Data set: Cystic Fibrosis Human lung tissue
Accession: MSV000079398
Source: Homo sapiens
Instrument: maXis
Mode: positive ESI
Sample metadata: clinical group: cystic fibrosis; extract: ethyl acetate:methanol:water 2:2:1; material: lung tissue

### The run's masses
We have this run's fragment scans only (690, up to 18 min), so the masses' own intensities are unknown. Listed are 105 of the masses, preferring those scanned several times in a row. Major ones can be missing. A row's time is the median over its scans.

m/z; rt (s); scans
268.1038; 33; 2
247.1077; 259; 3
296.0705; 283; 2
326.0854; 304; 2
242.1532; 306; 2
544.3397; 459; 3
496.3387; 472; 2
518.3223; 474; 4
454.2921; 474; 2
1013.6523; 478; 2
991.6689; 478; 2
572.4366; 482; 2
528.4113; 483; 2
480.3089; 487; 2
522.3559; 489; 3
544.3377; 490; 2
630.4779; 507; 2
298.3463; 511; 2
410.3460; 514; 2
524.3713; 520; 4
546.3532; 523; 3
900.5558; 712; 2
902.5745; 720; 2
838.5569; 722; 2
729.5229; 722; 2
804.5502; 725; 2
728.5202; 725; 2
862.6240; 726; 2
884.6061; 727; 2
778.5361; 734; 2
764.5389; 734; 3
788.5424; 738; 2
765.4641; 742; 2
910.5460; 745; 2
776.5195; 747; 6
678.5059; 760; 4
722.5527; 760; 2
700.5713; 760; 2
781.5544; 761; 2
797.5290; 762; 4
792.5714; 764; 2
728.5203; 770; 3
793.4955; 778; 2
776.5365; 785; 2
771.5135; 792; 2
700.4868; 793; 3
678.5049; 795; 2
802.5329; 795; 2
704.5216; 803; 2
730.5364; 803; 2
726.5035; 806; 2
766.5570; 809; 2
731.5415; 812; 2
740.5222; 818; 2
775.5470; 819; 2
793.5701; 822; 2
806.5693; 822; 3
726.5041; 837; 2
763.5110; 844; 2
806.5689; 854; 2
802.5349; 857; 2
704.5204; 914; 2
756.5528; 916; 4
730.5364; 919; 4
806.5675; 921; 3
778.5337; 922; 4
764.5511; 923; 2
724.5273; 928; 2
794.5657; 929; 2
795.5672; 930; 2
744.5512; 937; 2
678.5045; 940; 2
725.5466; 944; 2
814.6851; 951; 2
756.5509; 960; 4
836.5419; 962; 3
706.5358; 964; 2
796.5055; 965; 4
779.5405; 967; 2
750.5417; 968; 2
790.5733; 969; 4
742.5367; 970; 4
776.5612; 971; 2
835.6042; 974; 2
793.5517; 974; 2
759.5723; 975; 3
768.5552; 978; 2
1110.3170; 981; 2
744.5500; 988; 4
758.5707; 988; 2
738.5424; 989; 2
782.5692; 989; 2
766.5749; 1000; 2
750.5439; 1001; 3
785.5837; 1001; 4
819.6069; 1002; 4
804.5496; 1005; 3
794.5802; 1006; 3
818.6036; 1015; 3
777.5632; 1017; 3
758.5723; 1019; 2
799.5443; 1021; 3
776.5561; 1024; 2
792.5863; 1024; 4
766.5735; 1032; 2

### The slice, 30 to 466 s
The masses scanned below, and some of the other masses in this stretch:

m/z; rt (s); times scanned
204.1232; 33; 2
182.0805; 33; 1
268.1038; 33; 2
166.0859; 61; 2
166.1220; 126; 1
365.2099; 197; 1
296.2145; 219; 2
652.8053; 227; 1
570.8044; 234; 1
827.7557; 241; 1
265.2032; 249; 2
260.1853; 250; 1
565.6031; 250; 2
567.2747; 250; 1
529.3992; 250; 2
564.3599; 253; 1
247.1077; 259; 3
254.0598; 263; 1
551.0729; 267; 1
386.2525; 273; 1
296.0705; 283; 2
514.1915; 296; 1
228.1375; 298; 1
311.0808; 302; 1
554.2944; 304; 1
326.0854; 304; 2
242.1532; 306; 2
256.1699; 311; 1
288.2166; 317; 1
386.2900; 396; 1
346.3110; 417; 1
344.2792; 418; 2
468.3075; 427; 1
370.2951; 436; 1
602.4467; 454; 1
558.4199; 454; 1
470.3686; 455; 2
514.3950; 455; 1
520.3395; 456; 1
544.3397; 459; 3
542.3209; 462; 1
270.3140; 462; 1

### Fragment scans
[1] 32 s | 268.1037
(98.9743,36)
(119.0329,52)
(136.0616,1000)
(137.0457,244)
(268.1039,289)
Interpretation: Assigned ions: 137.0457 C5H5N4O+, 119.0329 C4H7O4+. Likely Adenosine, Nc1ncnc2c1ncn2C1OC(CO)C(O)C1O (C10H13N5O4, [M+H]+). Estimated probability 0.84. Class: Purine nucleosides.
Structure candidates for C10H13N5O4 [M+H]+, most likely first: Adenosine, Nc1ncnc2c1ncn2C1OC(CO)C(O)C1O, p=84%; not listed, p=16%

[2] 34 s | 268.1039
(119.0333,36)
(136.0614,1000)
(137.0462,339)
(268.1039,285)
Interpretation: Likely Adenosine, Nc1ncnc2c1ncn2C1OC(CO)C(O)C1O (C10H13N5O4, [M+H]+). Estimated probability 0.84. Class: Purine nucleosides.
Structure candidates for C10H13N5O4 [M+H]+, most likely first: Adenosine, Nc1ncnc2c1ncn2C1OC(CO)C(O)C1O, p=84%; not listed, p=16%

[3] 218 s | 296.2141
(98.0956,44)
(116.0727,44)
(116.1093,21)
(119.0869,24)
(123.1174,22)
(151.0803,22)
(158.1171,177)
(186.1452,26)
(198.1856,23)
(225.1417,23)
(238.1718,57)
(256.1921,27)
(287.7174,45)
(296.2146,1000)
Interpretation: By mass alone: 123.1174 C9H15+, 98.0956 C6H12N+.

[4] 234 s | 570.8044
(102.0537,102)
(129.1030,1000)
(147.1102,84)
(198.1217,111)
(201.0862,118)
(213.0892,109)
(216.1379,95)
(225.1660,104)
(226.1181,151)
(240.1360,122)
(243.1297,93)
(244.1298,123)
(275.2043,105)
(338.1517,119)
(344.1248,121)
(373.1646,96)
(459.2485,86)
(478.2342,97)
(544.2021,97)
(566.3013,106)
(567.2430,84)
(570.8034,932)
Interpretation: By mass alone: 129.1030 C6H13N2O+, 102.0537 C4H8NO2+.

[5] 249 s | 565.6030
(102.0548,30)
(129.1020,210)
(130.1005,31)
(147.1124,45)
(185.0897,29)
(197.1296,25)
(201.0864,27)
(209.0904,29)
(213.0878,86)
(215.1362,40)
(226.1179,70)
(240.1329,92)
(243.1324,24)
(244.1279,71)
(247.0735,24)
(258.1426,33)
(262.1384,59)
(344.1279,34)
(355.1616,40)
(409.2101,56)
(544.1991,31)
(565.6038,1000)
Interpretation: By mass alone: 147.1124 C6H15N2O2+, 102.0548 C4H8NO2+.

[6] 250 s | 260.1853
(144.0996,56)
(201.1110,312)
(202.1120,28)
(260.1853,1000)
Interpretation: Ion formula probably C13H26NO4+. Estimated probability 0.89.

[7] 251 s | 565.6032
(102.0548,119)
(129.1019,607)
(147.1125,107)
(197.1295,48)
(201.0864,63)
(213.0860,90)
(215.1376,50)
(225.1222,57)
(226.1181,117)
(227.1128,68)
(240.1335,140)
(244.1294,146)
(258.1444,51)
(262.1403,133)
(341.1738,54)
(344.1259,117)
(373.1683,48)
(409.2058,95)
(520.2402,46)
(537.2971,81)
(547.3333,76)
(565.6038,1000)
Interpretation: By mass alone: 147.1125 C6H15N2O2+, 102.0548 C4H8NO2+.

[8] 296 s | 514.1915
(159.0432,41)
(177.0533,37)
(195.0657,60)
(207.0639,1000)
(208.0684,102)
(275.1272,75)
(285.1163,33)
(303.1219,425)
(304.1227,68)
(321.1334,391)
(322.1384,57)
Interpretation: Fragment formulas: 321.1334 C17H21O6+, 303.1219 C17H19O5+, 275.1272 C16H19O4+, 207.0639 C11H11O4+, 195.0657 C10H11O4+, 159.0432 C10H7O2+. Likely mycophenolic acid acyl glucuronide, COc1c(C)c2c(c(O)c1CC=C(C)CCC(=O)OC1OC(C(=O)O)C(O)C(O)C1O)C(=O)OC2 or a close isomer (C23H28O12, [M+NH4]+). Estimated probability 0.70. Class: Organooxygen compounds.

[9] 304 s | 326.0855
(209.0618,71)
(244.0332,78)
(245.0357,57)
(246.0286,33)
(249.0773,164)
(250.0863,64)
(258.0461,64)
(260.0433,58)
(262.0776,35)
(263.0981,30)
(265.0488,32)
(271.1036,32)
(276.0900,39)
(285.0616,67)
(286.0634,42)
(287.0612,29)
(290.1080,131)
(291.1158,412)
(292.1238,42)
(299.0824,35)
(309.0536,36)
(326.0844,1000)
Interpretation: Likely Midazolam, Cc1ncc2n1-c1ccc(Cl)cc1C(c1ccccc1F)=NC2 (C18H13ClFN3, [M+H]+). Estimated probability 0.78. Class: Benzodiazepines. This scan alone may not settle the call.
Structure candidates for C18H13ClFN3 [M+H]+, most likely first: Midazolam, Cc1ncc2n1-c1ccc(Cl)cc1C(c1ccccc1F)=NC2, p=78%; not listed, p=22%

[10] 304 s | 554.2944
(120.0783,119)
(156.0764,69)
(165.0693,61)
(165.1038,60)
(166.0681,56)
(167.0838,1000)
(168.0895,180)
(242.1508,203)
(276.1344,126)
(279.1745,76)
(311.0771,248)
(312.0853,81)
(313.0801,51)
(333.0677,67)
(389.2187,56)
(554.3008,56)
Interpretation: Ion formula probably C29H40N5O6+. The call may need more than this one scan. Much of the strong signal is not assigned to this ion.

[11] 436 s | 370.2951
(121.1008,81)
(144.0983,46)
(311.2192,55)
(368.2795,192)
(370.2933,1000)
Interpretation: Assigned ions: 311.2192 C18H31O4+, 121.1008 C9H13+. Composition C21H40NO4+; not identified further.

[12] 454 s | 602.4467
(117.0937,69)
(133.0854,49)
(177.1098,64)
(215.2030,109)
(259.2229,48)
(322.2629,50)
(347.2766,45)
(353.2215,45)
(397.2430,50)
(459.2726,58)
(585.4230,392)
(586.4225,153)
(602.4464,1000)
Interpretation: Tentatively CCCCCCCCCOCCOCCOCCOCCOCCOCCOCCOCCOCCOCCO (C29H60O11, [M+NH4]+).

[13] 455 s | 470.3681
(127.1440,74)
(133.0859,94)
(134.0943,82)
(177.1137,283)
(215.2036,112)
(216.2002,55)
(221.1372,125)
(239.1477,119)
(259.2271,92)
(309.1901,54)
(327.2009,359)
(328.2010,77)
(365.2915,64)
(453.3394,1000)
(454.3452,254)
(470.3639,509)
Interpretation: Ranked ion formulas (unconfirmed): C27H52NO3S+, score 0.14. Mass differences fit NH3 to 453.3394.

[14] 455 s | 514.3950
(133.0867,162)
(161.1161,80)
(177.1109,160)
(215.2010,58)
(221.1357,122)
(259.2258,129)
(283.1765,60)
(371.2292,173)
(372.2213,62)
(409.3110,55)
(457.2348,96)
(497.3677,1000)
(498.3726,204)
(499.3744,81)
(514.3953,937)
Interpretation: Fragment formulas: 497.3677 C25H53O9+, 371.2292 C16H35O9+. Tentatively CCCCCCCCCOCCOCCOCCOCCOCCOCCOCCOCCO (C25H52O9, [M+NH4]+). Estimated probability 0.50.
Structure candidates for C25H52O9 [M+NH4]+, most likely first: CCCCCCCCCOCCOCCOCCOCCOCCOCCOCCOCCO, p=50%; not listed, p=50%

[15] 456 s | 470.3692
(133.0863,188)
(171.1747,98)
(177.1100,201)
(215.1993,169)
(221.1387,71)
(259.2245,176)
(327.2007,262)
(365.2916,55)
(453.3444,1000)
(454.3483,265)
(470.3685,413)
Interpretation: Tentatively CCCCCCCCCOCCOCCOCCOCCOCCOCCOCCO (C23H48O8, [M+NH4]+). Estimated probability 0.52. Class: Organooxygen compounds.
Structure candidates for C23H48O8 [M+NH4]+, most likely first: CCCCCCCCCOCCOCCOCCOCCOCCOCCOCCO, p=52%; not listed, p=48%

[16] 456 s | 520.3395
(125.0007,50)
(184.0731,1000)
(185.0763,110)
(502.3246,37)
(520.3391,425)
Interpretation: Ion C26H51NO7P+, likely [M+H]+ of C26H50NO7P; structure open. Estimated probability 0.96. Class: Glycerophospholipids.

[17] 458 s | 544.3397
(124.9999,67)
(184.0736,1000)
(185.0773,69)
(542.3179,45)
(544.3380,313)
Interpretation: A weak lead: LPC 20:4, C28H50NO7P, [M+H]+. Estimated probability 0.53.

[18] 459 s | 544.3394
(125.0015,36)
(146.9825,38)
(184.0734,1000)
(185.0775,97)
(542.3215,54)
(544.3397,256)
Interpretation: A weak lead: LPC 20:4, C28H50NO7P, [M+H]+. Estimated probability 0.52.

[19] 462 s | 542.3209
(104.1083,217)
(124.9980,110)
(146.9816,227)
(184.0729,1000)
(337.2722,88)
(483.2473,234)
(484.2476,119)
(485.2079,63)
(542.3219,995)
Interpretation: Ion formula probably C26H50NNaO7P+. Estimated probability 0.87. Class: Glycerophospholipids.

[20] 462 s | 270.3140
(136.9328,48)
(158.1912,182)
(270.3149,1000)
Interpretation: Composition C18H40N+; not identified further. Estimated probability 0.99. Class: Organonitrogen compounds.

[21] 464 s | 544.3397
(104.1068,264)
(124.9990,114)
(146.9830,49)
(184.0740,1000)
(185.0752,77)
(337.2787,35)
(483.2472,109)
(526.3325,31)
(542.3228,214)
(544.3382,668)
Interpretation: A weak lead: LPC 20:4, C28H50NO7P, [M+H]+. Estimated probability 0.50.

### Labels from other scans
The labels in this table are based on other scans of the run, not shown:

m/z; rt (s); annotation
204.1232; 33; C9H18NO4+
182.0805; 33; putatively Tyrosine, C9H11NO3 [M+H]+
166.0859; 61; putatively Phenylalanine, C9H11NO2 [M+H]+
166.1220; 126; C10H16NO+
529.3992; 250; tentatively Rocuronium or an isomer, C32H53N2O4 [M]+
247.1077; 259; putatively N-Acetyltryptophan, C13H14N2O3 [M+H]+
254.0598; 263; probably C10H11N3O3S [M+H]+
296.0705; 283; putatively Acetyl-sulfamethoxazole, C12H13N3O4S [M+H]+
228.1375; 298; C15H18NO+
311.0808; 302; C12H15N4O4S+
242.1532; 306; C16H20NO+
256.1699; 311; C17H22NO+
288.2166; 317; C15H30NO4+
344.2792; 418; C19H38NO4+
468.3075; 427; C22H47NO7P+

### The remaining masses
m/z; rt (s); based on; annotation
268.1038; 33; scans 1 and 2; likely Adenosine, C10H13N5O4 [M+H]+
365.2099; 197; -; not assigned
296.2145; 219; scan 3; not assigned
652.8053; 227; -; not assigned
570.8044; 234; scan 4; not assigned
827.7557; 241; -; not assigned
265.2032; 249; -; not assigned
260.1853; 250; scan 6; tentatively C13H26NO4+
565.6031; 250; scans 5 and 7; not assigned
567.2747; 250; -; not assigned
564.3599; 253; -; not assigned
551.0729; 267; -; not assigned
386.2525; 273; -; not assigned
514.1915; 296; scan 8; likely mycophenolic acid acyl glucuronide or an isomer, C23H28O12 [M+NH4]+
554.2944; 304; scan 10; tentatively C29H40N5O6+ (the spectrum may be mixed)
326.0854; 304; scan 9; likely Midazolam, C18H13ClFN3 [M+H]+
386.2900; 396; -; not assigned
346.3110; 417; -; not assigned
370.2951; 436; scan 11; probably C21H40NO4+
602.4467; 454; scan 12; tentatively CCCCCCCCCOCCOCCOCCOCCOCCOCCOCCOCCOCCOCCO, C29H60O11 [M+NH4]+, usually a lab contaminant
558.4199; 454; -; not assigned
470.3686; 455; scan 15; tentatively CCCCCCCCCOCCOCCOCCOCCOCCOCCOCCO, C23H48O8 [M+NH4]+, usually a lab contaminant
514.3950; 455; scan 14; tentatively CCCCCCCCCOCCOCCOCCOCCOCCOCCOCCOCCO, C25H52O9 [M+NH4]+, usually a lab contaminant
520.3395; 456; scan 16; probably C26H50NO7P [M+H]+
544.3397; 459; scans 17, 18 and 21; tentatively LPC 20:4, C28H50NO7P [M+H]+
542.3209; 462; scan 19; tentatively C26H50NNaO7P+
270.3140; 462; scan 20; C18H40N+